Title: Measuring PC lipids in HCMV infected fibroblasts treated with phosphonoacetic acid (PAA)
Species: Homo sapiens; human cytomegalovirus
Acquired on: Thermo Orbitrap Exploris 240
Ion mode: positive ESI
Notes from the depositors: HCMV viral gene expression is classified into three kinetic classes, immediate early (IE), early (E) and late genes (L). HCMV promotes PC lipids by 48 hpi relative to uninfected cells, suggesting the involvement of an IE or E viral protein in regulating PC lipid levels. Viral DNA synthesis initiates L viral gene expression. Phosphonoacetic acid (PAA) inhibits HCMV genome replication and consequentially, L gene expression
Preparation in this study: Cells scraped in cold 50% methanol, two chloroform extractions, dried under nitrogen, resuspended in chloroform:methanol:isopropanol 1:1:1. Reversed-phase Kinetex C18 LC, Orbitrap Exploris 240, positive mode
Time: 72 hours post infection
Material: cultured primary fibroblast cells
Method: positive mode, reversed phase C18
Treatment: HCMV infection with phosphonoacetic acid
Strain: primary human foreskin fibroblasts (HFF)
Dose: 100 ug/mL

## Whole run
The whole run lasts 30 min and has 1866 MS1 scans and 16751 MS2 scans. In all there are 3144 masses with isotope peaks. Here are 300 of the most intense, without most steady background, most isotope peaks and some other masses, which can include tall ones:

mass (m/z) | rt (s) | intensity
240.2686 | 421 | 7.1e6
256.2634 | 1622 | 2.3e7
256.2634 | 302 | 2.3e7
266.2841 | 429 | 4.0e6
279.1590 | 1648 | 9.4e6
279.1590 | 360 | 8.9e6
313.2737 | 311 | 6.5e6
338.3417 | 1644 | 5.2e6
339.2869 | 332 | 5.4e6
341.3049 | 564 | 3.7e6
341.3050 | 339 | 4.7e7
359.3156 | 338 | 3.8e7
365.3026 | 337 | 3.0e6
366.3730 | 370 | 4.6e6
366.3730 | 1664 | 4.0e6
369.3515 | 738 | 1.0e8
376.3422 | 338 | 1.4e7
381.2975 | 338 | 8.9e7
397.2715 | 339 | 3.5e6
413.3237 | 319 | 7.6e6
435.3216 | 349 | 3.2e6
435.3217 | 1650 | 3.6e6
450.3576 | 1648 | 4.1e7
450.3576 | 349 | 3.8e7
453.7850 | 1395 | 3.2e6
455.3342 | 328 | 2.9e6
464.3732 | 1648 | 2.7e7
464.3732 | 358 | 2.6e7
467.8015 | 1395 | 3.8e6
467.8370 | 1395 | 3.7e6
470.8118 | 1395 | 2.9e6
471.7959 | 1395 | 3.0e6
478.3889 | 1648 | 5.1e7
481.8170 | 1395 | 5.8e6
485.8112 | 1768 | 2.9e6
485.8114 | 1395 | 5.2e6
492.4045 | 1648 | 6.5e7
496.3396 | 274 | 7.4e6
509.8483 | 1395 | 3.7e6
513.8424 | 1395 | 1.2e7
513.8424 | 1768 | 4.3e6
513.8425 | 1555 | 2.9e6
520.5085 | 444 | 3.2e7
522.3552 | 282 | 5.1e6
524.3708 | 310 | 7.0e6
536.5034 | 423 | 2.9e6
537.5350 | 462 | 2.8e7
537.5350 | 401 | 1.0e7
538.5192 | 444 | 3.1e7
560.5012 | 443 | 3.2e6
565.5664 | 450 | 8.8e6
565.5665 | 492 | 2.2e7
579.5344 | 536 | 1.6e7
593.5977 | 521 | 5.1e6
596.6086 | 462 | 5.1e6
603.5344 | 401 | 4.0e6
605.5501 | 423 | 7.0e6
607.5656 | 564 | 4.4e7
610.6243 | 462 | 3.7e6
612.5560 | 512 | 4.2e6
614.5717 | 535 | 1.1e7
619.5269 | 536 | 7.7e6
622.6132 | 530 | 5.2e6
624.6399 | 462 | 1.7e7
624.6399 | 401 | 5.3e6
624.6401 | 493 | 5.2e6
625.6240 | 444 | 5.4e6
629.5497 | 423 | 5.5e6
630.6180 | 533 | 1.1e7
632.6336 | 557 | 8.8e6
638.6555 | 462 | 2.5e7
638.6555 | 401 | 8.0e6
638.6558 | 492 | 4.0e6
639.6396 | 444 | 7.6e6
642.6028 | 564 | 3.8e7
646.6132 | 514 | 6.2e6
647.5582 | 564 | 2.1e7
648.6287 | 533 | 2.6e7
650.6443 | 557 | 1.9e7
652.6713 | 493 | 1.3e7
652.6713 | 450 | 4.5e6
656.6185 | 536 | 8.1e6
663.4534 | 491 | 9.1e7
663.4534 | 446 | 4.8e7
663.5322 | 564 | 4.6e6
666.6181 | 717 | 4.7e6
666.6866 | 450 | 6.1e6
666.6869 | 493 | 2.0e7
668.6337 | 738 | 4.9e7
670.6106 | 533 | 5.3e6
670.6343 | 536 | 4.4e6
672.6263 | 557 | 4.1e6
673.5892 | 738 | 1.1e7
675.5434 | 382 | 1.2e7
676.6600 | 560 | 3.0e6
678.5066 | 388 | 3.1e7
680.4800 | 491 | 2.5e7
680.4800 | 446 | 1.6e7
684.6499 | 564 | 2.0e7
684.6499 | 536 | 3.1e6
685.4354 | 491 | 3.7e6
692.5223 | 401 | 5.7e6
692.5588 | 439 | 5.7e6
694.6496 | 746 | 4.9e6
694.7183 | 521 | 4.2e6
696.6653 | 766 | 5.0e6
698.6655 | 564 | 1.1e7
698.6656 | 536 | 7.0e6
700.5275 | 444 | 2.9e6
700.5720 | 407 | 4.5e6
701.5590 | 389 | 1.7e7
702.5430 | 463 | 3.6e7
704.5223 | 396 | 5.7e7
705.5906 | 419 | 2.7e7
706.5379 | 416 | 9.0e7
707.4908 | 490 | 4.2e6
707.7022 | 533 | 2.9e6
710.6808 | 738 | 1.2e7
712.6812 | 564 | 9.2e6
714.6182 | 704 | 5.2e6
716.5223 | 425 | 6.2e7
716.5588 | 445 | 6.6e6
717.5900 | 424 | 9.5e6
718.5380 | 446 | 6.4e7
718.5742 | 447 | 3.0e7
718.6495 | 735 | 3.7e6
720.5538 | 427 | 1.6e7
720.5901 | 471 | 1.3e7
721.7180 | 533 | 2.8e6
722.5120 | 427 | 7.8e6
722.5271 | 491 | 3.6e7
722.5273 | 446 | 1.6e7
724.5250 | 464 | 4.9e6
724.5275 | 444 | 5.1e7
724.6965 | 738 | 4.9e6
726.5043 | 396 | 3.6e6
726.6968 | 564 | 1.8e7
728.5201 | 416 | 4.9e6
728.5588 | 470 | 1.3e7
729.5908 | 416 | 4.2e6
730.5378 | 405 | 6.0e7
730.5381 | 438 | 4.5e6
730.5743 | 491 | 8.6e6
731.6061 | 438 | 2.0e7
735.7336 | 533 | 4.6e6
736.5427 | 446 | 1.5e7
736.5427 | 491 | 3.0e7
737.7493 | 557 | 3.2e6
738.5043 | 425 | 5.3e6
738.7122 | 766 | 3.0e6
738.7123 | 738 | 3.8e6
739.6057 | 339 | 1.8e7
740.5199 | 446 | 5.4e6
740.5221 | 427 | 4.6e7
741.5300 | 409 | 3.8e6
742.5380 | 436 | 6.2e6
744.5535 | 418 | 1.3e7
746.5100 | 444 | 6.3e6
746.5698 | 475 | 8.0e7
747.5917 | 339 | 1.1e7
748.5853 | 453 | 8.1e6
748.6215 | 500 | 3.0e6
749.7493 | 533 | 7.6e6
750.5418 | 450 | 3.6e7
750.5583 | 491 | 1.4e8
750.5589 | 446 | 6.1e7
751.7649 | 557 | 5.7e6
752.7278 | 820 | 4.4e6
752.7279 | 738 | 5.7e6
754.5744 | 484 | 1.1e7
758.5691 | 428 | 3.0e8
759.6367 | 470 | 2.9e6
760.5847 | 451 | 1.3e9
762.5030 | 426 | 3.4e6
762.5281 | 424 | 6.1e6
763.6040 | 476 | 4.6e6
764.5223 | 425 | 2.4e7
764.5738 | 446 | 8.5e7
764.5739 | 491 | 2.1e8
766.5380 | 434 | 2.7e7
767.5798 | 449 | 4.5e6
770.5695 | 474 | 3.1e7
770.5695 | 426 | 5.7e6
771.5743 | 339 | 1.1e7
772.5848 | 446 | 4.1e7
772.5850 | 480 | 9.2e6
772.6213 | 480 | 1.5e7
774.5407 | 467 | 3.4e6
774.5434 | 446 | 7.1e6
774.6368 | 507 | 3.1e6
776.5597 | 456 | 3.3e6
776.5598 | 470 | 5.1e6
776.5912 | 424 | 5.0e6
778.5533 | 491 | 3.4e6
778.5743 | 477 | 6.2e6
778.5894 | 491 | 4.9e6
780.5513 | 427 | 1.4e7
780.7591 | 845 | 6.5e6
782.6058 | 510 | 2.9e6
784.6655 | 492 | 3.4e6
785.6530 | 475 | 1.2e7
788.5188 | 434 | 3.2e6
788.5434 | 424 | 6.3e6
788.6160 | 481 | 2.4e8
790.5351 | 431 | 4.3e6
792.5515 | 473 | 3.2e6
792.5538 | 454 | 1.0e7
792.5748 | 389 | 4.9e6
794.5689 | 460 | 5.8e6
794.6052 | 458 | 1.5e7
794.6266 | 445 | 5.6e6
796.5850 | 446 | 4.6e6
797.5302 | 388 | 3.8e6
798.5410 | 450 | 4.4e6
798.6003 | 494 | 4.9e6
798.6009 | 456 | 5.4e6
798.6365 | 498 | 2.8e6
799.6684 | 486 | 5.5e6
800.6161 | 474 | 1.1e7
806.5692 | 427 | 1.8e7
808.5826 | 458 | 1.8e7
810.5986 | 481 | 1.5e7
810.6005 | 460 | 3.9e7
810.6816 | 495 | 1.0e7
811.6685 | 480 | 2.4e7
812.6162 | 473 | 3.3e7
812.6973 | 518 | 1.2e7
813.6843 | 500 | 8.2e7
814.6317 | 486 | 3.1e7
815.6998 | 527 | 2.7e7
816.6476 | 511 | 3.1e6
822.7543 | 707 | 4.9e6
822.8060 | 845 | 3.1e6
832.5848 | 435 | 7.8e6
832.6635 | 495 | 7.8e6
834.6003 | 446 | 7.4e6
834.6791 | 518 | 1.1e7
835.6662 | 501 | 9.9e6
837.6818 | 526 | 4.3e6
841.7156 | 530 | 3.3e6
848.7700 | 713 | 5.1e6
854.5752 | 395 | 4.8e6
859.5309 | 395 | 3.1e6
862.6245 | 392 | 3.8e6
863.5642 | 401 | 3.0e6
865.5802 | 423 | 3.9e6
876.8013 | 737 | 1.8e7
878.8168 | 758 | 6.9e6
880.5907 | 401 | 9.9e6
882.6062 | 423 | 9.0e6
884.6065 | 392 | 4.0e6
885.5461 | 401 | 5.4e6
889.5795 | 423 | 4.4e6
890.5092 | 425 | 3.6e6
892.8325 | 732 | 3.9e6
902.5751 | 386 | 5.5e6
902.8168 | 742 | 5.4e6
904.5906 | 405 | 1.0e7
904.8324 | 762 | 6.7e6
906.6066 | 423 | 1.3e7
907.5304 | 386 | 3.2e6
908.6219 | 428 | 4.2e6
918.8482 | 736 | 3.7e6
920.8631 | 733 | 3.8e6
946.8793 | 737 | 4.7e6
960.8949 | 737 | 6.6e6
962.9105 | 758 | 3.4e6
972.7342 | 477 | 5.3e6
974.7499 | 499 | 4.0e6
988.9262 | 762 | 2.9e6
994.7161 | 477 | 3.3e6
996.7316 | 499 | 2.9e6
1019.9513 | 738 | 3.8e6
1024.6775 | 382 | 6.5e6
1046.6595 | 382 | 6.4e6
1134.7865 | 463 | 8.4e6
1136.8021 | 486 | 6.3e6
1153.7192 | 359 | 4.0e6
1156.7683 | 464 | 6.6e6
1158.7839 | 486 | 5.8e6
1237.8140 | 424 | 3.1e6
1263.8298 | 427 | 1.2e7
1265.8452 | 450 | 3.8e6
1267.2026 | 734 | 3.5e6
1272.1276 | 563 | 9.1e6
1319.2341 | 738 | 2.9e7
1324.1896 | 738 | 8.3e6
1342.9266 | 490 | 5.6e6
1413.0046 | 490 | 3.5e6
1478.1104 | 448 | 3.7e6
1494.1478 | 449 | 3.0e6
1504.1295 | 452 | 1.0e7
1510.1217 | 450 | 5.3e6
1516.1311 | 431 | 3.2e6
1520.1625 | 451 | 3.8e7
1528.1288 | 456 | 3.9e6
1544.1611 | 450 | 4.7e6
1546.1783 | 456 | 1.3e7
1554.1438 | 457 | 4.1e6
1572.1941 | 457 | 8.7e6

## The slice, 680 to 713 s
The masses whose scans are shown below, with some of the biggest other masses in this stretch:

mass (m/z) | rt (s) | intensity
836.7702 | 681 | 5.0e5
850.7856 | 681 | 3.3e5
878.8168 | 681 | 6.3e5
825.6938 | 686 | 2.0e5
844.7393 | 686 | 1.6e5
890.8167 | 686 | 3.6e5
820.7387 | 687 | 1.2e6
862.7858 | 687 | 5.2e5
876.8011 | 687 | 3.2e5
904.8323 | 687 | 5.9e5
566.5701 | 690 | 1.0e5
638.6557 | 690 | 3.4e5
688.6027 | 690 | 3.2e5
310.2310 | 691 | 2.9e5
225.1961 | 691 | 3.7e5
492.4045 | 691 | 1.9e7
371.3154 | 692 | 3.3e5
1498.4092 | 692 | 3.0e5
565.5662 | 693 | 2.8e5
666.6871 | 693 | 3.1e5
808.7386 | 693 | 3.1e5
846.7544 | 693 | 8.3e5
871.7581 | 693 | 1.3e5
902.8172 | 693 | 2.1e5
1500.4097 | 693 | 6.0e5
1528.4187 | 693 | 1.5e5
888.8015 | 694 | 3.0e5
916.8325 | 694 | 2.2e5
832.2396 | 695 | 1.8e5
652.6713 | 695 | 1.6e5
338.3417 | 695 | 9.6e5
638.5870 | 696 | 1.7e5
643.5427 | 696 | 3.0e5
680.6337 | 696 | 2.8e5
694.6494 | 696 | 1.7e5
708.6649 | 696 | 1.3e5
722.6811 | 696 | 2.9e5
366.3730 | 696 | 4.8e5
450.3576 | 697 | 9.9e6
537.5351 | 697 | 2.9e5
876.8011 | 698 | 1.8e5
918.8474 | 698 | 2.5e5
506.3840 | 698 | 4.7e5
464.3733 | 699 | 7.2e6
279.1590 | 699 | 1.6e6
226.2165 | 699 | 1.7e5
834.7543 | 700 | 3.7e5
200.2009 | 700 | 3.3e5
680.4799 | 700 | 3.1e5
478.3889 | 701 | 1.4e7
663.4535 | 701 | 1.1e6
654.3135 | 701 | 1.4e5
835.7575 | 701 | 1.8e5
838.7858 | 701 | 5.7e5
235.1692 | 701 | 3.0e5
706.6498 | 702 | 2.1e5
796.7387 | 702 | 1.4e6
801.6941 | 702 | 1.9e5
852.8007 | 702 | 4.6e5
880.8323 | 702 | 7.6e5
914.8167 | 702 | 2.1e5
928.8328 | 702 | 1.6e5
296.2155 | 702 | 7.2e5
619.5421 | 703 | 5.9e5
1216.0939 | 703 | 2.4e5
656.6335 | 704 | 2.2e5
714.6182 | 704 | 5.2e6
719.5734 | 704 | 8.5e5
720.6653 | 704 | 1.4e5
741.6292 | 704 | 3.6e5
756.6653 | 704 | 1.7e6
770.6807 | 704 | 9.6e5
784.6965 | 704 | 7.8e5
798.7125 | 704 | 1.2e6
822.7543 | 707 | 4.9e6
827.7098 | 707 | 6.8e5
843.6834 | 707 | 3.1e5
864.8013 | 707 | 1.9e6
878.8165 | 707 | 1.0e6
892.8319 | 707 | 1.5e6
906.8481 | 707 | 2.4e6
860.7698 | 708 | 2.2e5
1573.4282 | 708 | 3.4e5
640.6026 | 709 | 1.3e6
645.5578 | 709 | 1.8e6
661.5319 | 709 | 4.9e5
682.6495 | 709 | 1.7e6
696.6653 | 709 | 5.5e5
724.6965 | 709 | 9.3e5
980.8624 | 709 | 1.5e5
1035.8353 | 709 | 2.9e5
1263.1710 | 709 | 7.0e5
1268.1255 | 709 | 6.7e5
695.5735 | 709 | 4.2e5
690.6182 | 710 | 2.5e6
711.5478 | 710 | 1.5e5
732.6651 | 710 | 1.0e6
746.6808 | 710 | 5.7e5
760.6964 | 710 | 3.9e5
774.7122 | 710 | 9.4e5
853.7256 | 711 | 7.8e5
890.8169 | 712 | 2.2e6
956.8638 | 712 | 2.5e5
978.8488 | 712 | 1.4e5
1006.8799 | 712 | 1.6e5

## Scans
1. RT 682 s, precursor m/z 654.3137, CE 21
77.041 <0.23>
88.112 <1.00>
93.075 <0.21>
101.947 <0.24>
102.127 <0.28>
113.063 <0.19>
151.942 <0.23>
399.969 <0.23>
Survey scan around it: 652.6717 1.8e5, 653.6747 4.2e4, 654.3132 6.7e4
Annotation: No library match. Formula: undetermined.

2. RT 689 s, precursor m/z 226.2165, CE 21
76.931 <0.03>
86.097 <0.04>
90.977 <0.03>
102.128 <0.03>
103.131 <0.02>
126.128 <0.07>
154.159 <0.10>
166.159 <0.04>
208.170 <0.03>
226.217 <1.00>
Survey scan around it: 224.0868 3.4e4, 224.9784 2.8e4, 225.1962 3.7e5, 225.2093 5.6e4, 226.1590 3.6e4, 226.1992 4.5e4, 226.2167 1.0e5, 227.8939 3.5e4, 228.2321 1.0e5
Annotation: Ion formula probably C14H28NO+.
Fragment ions:
  86.097 C5H12N+ (C9H16O lost)
  102.128 C6H16N+ (C8H12O lost)
  126.128 C8H16N+ (C6H12O lost)
  154.159 C10H20N+ (C4H8O lost)
  166.159 C11H20N+ (C3H8O lost)
  226.217 C14H28NO+ precursor

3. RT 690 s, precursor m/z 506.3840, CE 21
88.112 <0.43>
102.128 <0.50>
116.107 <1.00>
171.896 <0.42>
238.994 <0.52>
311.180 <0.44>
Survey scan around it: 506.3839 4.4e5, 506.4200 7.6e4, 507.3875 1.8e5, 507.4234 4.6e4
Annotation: Ion formula probably C30H52NO5+.
Fragment ions:
  88.112 C5H14N+
  102.128 C6H16N+
  116.107 C6H14NO+

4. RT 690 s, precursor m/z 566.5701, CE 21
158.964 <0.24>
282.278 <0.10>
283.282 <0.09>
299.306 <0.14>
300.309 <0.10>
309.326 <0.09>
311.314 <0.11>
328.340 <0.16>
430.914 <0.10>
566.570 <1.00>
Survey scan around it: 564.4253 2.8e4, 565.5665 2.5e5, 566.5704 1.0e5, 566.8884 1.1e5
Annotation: The ion is C36H73N2O2+. What was isolated is the M+1 isotope of that ion. The spectrum may be mixed.

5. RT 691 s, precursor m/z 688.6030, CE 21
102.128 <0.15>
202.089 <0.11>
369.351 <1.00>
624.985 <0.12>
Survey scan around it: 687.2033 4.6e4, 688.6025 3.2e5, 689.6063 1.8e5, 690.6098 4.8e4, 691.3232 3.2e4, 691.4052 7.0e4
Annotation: Tentatively the lipid CE 20:5 (C47H74O2, [M+NH4]+).
Fragment ions:
  369.351 C27H45+

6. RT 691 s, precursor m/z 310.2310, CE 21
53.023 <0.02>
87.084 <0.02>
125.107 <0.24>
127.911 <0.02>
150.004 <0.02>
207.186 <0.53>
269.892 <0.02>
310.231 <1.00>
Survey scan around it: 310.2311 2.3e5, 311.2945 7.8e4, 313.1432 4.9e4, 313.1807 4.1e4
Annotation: Tentatively N,N'-dicyclohexylthiomorpholine-4-carboximidamide, C1CCC(N=C(NC2CCCCC2)N2CCSCC2)CC1 (C17H31N3S, [M+H]+). A better scan would help confirm this.
Fragment ions:
  125.107 C7H13N2+ (C10H19NS lost)
  207.186 C13H23N2+ (C4H9NS lost)
  310.231 C17H32N3S+ precursor
Possible structures for C17H31N3S [M+H]+ (probability):
  N,N'-dicyclohexylthiomorpholine-4-carboximidamide, C1CCC(N=C(NC2CCCCC2)N2CCSCC2)CC1 (52%)
  other (48%)

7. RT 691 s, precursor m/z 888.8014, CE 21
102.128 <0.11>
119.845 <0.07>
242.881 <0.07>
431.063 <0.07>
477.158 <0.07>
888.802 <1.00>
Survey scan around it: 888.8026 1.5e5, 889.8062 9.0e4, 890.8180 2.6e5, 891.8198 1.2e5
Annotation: Ion formula probably C56H106NO6+.

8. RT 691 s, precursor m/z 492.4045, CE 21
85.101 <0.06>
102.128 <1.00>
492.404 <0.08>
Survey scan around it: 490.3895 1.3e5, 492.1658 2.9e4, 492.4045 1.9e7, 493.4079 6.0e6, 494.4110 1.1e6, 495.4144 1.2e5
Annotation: Tentatively CCCCCCNC(=O)CCC(C)C1CCC2C3C(O)CC4CC(O)CCC4(C)C3CC(O)C12C or a related isomer (C30H53NO4, [M+H]+). A better scan would help confirm this.
Fragment ions:
  85.101 C6H13+
  102.128 C6H16N+
  492.404 C30H54NO4+ precursor
Possible structures for C30H53NO4 [M+H]+ (probability):
  CCCCCCNC(=O)CCC(C)C1CCC2C3C(O)CC4CC(O)CCC4(C)C3CC(O)C12C (30%)
  CCCCCCNC(=O)CCC(C)C1CCC2C3C(O)C(O)C4CC(O)CCC4(C)C3CCC12C (in silico) (3%)
  other (67%)

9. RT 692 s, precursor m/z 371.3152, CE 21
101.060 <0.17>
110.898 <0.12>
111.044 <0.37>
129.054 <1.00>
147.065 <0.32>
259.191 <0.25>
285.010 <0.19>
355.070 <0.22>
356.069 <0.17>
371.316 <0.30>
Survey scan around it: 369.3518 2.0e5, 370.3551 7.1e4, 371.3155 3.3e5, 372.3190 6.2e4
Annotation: Likely Di(2-ethylhexyl) adipate, CCCCC(CC)COC(=O)CCCCC(=O)OCC(CC)CCCC (C22H42O4, [M+H]+). Class: Fatty Acyls.
Fragment ions:
  101.060 C5H9O2+
  111.044 C6H7O2+
  129.054 C6H9O3+
  147.065 C6H11O4+
  259.191 C14H27O4+ from *OC(=O)CCCCC(=O)OCC(CC)CCCC
  371.316 C22H43O4+ precursor
Possible structures for C22H42O4 [M+H]+ (probability):
  Di(2-ethylhexyl) adipate, CCCCC(CC)COC(=O)CCCCC(=O)OCC(CC)CCCC (72%)
  Dioctyl adipate, CCCCCCCCOC(=O)CCCCC(=O)OCCCCCCCC (7%)
  other (21%)

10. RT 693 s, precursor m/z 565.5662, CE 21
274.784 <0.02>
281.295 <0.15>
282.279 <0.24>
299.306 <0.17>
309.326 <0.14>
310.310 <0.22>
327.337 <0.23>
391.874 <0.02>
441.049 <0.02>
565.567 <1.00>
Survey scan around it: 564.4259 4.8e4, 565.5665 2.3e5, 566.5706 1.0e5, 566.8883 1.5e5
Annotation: [M+H]+ of C36H72N2O2; probably N-[2-(hexadecanoylamino)ethyl]octadecanamide, CCCCCCCCCCCCCCCCCC(=O)NCCNC(=O)CCCCCCCCCCCCCCC or a near isomer.
Fragment ions:
  281.295 C18H37N2+
  282.279 C18H36NO+
  299.306 C18H39N2O+
  309.326 C20H41N2+
  310.310 C20H40NO+
  327.337 C20H43N2O+
  565.567 C36H73N2O2+ precursor

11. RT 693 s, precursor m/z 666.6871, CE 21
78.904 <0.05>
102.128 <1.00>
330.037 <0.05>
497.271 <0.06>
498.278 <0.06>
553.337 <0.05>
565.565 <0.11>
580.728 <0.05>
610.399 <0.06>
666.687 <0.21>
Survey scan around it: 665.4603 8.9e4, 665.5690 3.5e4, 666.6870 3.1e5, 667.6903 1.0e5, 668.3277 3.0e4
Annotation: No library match. Tentative formulas, best first: C42H88N3O2+ 0.15.

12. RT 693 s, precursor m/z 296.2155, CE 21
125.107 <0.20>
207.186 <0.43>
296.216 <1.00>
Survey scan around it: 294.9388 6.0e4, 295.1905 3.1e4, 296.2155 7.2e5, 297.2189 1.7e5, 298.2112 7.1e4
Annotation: Ion formula probably C16H30N3S+.
Fragment ions:
  125.107 C7H13N2+ (C9H17NS lost)
  207.186 C13H23N2+ (C3H7NS lost)
  296.216 C16H30N3S+ precursor

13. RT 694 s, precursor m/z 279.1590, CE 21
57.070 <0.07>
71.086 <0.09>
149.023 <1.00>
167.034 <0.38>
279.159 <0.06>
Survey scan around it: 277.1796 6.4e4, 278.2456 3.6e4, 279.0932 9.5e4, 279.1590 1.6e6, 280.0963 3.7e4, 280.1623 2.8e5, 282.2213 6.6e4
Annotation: Tentatively MEHP, CCCCC(CC)COC(=O)c1ccccc1C(=O)O (C16H22O4, [M+H]+).
Fragment ions:
  57.070 C4H9+
  71.086 C5H11+
  149.023 C8H5O3+ (C8H18O lost)
  167.034 C8H7O4+ (C8H16 lost)
  279.159 C16H23O4+ precursor
Possible structures for C16H22O4 [M+H]+ (probability):
  MEHP, CCCCC(CC)COC(=O)c1ccccc1C(=O)O (67%)
  Octyl hydrogen phthalate, CCCCCCCCOC(=O)c1ccccc1C(=O)O (4%)
  other (29%)

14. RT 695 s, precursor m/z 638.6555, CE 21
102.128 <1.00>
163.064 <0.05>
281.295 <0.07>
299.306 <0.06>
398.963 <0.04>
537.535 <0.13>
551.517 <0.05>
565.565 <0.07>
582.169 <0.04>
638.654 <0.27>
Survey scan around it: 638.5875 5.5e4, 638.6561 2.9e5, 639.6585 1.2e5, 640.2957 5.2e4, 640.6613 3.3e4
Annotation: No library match. Tentative formulas, best first: C40H84N3O2+ 0.25.

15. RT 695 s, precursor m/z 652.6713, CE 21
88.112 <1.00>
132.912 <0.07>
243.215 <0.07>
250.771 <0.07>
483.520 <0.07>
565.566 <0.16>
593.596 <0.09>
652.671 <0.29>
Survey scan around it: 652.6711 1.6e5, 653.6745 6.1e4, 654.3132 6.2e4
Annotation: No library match. Tentative formulas, best first: C41H86N3O2+ 0.36.

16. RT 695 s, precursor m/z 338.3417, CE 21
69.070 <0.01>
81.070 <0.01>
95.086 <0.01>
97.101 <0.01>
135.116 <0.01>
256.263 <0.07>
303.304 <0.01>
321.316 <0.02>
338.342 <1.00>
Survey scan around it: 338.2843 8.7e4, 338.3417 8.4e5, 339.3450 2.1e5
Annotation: Ion C22H44NO+, likely [M+H]+ of C22H43NO; structure open.
Fragment ions:
  69.070 C5H9+
  81.070 C6H9+
  95.086 C7H11+
  97.101 C7H13+
  135.116 C10H15+
  256.263 C16H34NO+ (C6H10 lost)
  303.304 C22H39+ (H2O + NH3 lost)
  321.316 C22H41O+ (NH3 lost)
  338.342 C22H44NO+ precursor
Possible structures for C22H43NO [M+H]+ (probability):
  N-cyclohexylhexadecanamide, CCCCCCCCCCCCCCCC(=O)NC1CCCCC1 (11%)
  other (89%)

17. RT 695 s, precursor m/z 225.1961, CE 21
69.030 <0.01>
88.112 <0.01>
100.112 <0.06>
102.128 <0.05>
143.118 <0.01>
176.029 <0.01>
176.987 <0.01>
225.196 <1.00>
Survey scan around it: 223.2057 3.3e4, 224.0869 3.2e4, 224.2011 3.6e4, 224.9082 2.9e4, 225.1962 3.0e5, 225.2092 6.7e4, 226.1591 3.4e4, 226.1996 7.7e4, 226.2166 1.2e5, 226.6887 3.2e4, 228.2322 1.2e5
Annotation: Best structure, with high confidence: Dicyclohexylurea, O=C(NC1CCCCC1)NC1CCCCC1 (C13H24N2O, [M+H]+). Class: Organic carbonic acids and derivatives.
Fragment ions:
  88.112 C5H14N+ (C8H11NO lost)
  100.112 C6H14N+ from *NC1CCCCC1
  102.128 C6H16N+ (C7H9NO lost)
  143.118 C7H15N2O+ from *NC(=O)NC1CCCCC1
  225.196 C13H25N2O+ precursor
Possible structures for C13H24N2O [M+H]+ (probability):
  Dicyclohexylurea, O=C(NC1CCCCC1)NC1CCCCC1 (92%)
  other (8%)

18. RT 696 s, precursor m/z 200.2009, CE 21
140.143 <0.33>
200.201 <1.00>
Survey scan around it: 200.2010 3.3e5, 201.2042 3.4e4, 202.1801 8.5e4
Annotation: The ion is C12H26NO+.
Fragment ions:
  140.143 C9H18N+ (C3H8O lost)
  200.201 C12H26NO+ precursor

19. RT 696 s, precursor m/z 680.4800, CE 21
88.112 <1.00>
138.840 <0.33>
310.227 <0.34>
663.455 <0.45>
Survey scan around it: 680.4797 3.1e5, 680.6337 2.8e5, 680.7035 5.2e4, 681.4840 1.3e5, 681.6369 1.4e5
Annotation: The ion is C42H67NO4P+. This ion alone may not settle the call.
Fragment ions:
  663.455 C42H64O4P+ (NH3 lost)

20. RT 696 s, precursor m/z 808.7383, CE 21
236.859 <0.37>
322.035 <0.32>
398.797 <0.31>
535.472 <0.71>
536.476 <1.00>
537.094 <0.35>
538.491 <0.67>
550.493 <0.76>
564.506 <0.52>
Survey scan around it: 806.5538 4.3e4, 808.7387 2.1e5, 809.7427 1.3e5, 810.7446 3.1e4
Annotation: Ion formula probably C50H98NO6+.

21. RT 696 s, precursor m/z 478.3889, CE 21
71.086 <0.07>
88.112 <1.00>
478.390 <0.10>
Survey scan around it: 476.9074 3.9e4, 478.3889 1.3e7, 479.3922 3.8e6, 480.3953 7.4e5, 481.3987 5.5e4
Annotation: Ion formula probably C29H52NO4+. Class: Steroids and steroid derivatives.
Fragment ions:
  71.086 C5H11+
  88.112 C5H14N+
  478.390 C29H52NO4+ precursor

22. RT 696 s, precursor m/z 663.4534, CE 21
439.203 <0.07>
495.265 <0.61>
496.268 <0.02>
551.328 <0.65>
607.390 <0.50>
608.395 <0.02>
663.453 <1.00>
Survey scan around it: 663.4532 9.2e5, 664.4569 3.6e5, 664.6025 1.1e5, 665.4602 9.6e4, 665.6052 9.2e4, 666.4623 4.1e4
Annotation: Likely Tris(2,4-di-tert-butylphenyl)phosphate, CC(C)(C)c1ccc(OP(=O)(Oc2ccc(C(C)(C)C)cc2C(C)(C)C)Oc2ccc(C(C)(C)C)cc2C(C)(C)C)c(C(C)(C)C)c1 (C42H63O4P, [M+H]+).
Fragment ions:
  439.203 C26H32O4P+
  495.265 C30H40O4P+ (C12H24 lost)
  551.328 C34H48O4P+ (C8H16 lost)
  607.390 C38H56O4P+ (C4H8 lost)
  663.453 C42H64O4P+ precursor
Possible structures for C42H63O4P [M+H]+ (probability):
  Tris(2,4-di-tert-butylphenyl)phosphate, CC(C)(C)c1ccc(OP(=O)(Oc2ccc(C(C)(C)C)cc2C(C)(C)C)Oc2ccc(C(C)(C)C)cc2C(C)(C)C)c(C(C)(C)C)c1 (81%)
  other (19%)

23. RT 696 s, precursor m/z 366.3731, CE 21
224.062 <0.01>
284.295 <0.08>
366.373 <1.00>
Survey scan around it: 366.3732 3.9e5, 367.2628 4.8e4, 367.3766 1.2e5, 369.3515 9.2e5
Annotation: The ion is C24H48NO+. A better scan would help confirm this.
Fragment ions:
  284.295 C18H38NO+ (C6H10 lost)
  366.373 C24H48NO+ precursor

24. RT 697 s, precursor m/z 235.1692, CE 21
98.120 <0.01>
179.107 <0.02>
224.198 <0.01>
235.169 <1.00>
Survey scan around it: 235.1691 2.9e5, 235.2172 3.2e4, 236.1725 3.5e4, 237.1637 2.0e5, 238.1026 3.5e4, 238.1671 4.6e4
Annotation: The ion is C15H23O2+.
Fragment ions:
  179.107 C11H15O2+ (C4H8 lost)
  235.169 C15H23O2+ precursor

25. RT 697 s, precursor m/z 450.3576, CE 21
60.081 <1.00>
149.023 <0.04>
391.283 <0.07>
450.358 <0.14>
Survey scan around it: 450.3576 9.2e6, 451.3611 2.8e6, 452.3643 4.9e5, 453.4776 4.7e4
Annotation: The ion is C27H48NO4+.
Fragment ions:
  60.081 C3H10N+
  149.023 C8H5O3+
  391.283 C24H39O4+ (C3H9N lost)
  450.358 C27H48NO4+ precursor

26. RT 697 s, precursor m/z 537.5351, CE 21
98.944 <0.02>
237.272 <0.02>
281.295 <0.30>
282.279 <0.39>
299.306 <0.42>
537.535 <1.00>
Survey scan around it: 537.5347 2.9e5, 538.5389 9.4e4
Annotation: The ion is C34H69N2O2+. Class: Fatty Acyls.
Fragment ions:
  281.295 C18H37N2+
  282.279 C18H36NO+
  299.306 C18H39N2O+
  537.535 C34H69N2O2+ precursor

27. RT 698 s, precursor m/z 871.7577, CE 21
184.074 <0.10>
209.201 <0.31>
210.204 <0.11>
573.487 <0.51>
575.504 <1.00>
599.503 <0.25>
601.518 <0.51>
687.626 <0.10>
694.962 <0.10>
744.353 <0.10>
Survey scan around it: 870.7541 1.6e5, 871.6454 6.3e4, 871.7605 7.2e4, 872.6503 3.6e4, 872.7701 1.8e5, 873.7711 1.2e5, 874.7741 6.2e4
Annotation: Ion formula probably C55H100NO6+.

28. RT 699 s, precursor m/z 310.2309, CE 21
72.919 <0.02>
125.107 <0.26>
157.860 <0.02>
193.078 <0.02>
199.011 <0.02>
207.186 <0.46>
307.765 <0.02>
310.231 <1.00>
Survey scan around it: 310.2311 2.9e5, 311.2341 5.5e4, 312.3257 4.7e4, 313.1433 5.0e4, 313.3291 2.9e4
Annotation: Tentatively N,N'-dicyclohexylthiomorpholine-4-carboximidamide, C1CCC(N=C(NC2CCCCC2)N2CCSCC2)CC1 (C17H31N3S, [M+H]+). A better scan would help confirm this.
Fragment ions:
  125.107 C7H13N2+ (C10H19NS lost)
  207.186 C13H23N2+ (C4H9NS lost)
  310.231 C17H32N3S+ precursor
Possible structures for C17H31N3S [M+H]+ (probability):
  N,N'-dicyclohexylthiomorpholine-4-carboximidamide, C1CCC(N=C(NC2CCCCC2)N2CCSCC2)CC1 (52%)
  other (48%)

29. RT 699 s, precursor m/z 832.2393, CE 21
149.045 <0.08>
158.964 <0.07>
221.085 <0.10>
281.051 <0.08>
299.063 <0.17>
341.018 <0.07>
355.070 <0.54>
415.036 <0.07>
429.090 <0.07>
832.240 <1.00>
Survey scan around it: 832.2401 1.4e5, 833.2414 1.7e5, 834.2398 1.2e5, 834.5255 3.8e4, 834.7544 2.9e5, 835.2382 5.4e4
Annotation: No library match. Formula: undetermined.

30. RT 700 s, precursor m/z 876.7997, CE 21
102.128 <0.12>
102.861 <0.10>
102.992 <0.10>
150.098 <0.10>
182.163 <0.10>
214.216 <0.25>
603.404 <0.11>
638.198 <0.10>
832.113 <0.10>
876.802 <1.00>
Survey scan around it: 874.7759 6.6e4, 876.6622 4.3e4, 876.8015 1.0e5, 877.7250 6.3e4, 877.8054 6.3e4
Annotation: The ion is C55H106NO6+. A better scan would help confirm this.

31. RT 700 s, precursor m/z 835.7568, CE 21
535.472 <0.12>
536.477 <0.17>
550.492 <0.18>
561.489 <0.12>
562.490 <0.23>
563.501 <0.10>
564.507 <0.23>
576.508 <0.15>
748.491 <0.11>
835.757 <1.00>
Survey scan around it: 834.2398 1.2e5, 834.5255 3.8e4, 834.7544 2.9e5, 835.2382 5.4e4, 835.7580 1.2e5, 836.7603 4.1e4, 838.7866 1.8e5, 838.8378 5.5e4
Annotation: The ion is C52H100NO6+. What was isolated is the M+1 isotope of that ion.

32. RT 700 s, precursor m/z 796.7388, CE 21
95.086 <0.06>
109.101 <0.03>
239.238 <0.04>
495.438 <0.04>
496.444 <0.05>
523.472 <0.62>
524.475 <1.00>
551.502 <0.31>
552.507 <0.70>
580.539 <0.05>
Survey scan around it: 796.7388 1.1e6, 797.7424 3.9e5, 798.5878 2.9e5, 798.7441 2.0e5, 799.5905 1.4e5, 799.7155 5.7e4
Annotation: triacylglycerol; TG 46:0; C49H94O6; [M+NH4]+. Sum composition; the individual chains are not resolved.
Fragment ions:
  95.086 C7H11+
  239.238 C16H31O+
  523.472 C33H63O4+
  551.502 C35H67O4+

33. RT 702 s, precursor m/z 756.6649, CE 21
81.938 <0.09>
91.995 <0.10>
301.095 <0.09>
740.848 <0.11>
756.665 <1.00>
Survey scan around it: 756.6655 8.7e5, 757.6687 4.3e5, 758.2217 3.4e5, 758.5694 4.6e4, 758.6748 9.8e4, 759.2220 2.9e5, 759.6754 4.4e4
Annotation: Likely siloxane background ion. A better scan would help confirm this.

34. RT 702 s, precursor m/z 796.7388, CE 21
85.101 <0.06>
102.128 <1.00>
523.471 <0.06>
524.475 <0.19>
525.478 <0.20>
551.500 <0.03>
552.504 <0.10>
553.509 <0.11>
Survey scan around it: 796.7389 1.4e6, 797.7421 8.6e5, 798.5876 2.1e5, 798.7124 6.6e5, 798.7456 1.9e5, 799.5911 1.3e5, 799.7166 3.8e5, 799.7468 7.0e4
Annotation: The ion is C49H98NO6+. Class: Glycerolipids.
Fragment ions:
  85.101 C6H13+
  523.471 C33H63O4+

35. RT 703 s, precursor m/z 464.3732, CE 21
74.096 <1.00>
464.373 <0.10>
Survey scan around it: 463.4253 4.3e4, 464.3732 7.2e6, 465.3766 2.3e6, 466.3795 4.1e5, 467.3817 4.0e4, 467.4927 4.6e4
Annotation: Ion formula probably C28H50NO4+.
Fragment ions:
  74.096 C4H12N+
  464.373 C28H50NO4+ precursor

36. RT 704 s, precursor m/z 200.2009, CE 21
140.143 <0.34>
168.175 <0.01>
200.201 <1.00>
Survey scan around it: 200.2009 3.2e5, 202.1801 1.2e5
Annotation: Ion C12H26NO+, likely [M+H]+ of C12H25NO; structure open.
Fragment ions:
  140.143 C9H18N+ (C3H8O lost)
  200.201 C12H26NO+ precursor

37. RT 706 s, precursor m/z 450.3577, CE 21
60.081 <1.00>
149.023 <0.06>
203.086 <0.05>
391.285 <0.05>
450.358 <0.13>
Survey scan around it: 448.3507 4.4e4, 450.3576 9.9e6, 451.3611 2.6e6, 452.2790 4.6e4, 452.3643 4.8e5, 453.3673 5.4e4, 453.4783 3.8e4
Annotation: The ion is C27H48NO4+.
Fragment ions:
  60.081 C3H10N+
  149.023 C8H5O3+
  391.285 C24H39O4+ (C3H9N lost)
  450.358 C27H48NO4+ precursor

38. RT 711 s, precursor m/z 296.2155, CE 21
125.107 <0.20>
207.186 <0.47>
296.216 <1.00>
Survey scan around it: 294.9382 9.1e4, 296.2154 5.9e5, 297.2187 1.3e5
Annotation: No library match. Tentative formulas, best first: C16H30N3S+ 0.85. Top candidate: [M+H]+ of C16H29N3S. If C16H30N3S+: assigned ions: 207.186 C13H23N2+, 125.107 C7H13N2+.

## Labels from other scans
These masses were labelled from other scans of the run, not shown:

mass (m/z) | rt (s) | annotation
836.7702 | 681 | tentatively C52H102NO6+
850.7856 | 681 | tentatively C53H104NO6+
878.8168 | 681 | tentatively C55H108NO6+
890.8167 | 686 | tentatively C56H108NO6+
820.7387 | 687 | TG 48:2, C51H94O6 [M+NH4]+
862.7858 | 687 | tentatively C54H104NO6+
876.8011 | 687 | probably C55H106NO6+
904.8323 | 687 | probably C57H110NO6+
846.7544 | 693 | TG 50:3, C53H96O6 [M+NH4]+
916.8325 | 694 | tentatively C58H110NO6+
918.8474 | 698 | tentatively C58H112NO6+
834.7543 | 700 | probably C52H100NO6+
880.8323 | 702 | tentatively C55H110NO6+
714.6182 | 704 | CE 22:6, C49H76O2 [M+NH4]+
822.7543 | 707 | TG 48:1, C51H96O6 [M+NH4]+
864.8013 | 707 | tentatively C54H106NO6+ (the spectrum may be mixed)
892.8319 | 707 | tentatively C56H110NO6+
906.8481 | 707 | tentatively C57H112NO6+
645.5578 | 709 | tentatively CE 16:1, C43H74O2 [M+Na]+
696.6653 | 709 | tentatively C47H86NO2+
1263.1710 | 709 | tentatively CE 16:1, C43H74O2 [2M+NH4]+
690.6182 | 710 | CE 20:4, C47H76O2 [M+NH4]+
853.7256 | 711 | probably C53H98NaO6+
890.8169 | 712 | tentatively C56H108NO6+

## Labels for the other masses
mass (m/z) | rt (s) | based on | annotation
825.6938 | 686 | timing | probably [M+Na]+ of the molecule that gives 820.7387 (TG 48:2)
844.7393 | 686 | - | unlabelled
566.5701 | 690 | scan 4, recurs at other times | perhaps an isotope peak of C36H73N2O2+ (perhaps background, or a peak's tail)
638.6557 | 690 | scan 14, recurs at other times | unlabelled (perhaps background, or a peak's tail)
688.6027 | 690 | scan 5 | tentatively CE 20:5, C47H74O2 [M+NH4]+
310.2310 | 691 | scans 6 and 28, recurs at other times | tentatively N,N'-dicyclohexylthiomorpholine-4-carboximidamide, C17H31N3S [M+H]+ (perhaps background, or a peak's tail)
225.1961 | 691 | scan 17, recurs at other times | Dicyclohexylurea, C13H24N2O [M+H]+, usually a lab contaminant (perhaps background, or a peak's tail)
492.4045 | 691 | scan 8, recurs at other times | tentatively CCCCCCNC(=O)CCC(C)C1CCC2C3C(O)CC4CC(O)CCC4(C)C3CC(O)C12C or an isomer, C30H53NO4 [M+H]+ (perhaps background, or a peak's tail)
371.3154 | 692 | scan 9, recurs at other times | likely Di(2-ethylhexyl) adipate, C22H42O4 [M+H]+, usually a lab contaminant (perhaps background, or a peak's tail)
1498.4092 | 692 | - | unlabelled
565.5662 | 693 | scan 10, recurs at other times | likely N-[2-(hexadecanoylamino)ethyl]octadecanamide or an isomer, C36H72N2O2 [M+H]+, usually a lab contaminant (perhaps background, or a peak's tail)
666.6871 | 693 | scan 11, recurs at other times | unlabelled (perhaps background, or a peak's tail)
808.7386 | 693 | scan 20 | tentatively C50H98NO6+
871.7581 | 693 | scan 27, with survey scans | probably an isotope peak of 870.7543
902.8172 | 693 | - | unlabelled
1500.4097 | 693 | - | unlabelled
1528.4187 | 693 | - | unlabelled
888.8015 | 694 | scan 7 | tentatively C56H106NO6+
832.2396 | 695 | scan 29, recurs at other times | unlabelled (perhaps background, or a peak's tail)
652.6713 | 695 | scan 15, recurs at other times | unlabelled (perhaps background, or a peak's tail)
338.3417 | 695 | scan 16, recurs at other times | probably C22H43NO [M+H]+ (perhaps background, or a peak's tail)
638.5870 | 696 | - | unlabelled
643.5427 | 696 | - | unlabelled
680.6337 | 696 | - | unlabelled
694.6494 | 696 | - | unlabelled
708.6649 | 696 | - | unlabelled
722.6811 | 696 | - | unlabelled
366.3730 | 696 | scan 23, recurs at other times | probably C24H48NO+ (perhaps background, or a peak's tail)
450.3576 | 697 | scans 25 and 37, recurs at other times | C27H48NO4+ (perhaps background, or a peak's tail)
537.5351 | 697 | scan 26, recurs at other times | C34H69N2O2+ (perhaps background, or a peak's tail)
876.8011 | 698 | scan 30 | probably C55H106NO6+
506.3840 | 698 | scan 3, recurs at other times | tentatively C30H52NO5+ (perhaps background, or a peak's tail)
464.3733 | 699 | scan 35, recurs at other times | tentatively C28H50NO4+ (perhaps background, or a peak's tail)
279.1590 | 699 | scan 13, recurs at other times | tentatively MEHP, C16H22O4 [M+H]+, usually a lab contaminant (perhaps background, or a peak's tail)
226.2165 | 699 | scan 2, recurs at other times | tentatively C14H28NO+ (perhaps background, or a peak's tail)
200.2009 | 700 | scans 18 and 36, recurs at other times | probably C12H25NO [M+H]+ (perhaps background, or a peak's tail)
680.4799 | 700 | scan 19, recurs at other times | probably C42H67NO4P+ (perhaps background, or a peak's tail)
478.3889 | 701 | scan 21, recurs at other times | tentatively C29H52NO4+ (perhaps background, or a peak's tail)
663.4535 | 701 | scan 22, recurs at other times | likely Tris(2,4-di-tert-butylphenyl)phosphate, C42H63O4P [M+H]+, usually a lab contaminant (perhaps background, or a peak's tail)
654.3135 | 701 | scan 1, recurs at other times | unlabelled (perhaps background, or a peak's tail)
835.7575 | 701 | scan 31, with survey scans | probably an isotope peak of 834.7543
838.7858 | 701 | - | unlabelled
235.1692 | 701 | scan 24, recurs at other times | C15H23O2+ (perhaps background, or a peak's tail)
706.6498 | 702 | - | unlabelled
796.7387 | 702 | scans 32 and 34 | TG 46:0, C49H94O6 [M+NH4]+
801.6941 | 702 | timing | probably [M+Na]+ of the molecule that gives 796.7387 (TG 46:0)
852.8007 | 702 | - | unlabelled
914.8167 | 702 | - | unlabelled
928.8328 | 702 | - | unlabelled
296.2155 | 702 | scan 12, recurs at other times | tentatively C16H30N3S+ (perhaps background, or a peak's tail)
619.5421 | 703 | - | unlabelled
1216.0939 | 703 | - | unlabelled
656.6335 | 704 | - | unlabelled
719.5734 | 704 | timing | probably [M+Na]+ of the molecule that gives 714.6182 (CE 22:6)
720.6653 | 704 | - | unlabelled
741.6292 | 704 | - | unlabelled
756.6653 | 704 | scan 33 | probably a siloxane background ion
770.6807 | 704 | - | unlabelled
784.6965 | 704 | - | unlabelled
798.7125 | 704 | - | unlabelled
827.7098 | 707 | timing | probably [M+Na]+ of the molecule that gives 822.7543 (TG 48:1)
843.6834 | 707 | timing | probably [M+K]+ of the molecule that gives 822.7543 (TG 48:1)
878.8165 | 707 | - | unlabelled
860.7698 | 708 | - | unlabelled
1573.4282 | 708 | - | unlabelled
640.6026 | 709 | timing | probably [M+NH4]+ of the molecule that gives 645.5578 (tentatively CE 16:1)
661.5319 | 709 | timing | probably [M+K]+ of the molecule that gives 645.5578 (tentatively CE 16:1)
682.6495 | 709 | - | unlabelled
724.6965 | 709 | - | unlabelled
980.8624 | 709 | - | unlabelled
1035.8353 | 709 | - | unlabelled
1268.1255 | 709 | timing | probably [2M+Na]+ of the molecule that gives 645.5578 (tentatively CE 16:1)
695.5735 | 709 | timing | probably [M+Na]+ of the molecule that gives 690.6182 (CE 20:4)
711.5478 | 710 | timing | probably [M+K]+ of the molecule that gives 690.6182 (CE 20:4)
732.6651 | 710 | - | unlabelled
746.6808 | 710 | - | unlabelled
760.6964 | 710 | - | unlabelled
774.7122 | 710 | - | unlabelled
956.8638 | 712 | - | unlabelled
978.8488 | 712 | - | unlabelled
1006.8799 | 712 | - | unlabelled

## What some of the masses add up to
- At 687 s, 2 masses probably come from one molecule, TG 48:2 (C51H94O6): 820.7387 [M+NH4]+ and 825.6938 [M+Na]+.
- At 702 s, 2 masses probably come from one molecule, TG 46:0 (C49H94O6): 796.7387 [M+NH4]+ and 801.6941 [M+Na]+.
- At 704 s, 2 masses probably come from one molecule, CE 22:6 (C49H76O2): 714.6182 [M+NH4]+ and 719.5734 [M+Na]+.
- At 707 s, 3 masses probably come from one molecule, TG 48:1 (C51H96O6): 822.7543 [M+NH4]+, 827.7098 [M+Na]+ and 843.6834 [M+K]+.
- At 709 s, 4 masses probably come from one molecule, tentatively CE 16:1 (C43H74O2): 645.5578 [M+Na]+, 640.6026 [M+NH4]+, 661.5319 [M+K]+ and 1268.1255 [2M+Na]+.
- At 710 s, 3 masses probably come from one molecule, CE 20:4 (C47H76O2): 690.6182 [M+NH4]+, 695.5735 [M+Na]+ and 711.5478 [M+K]+.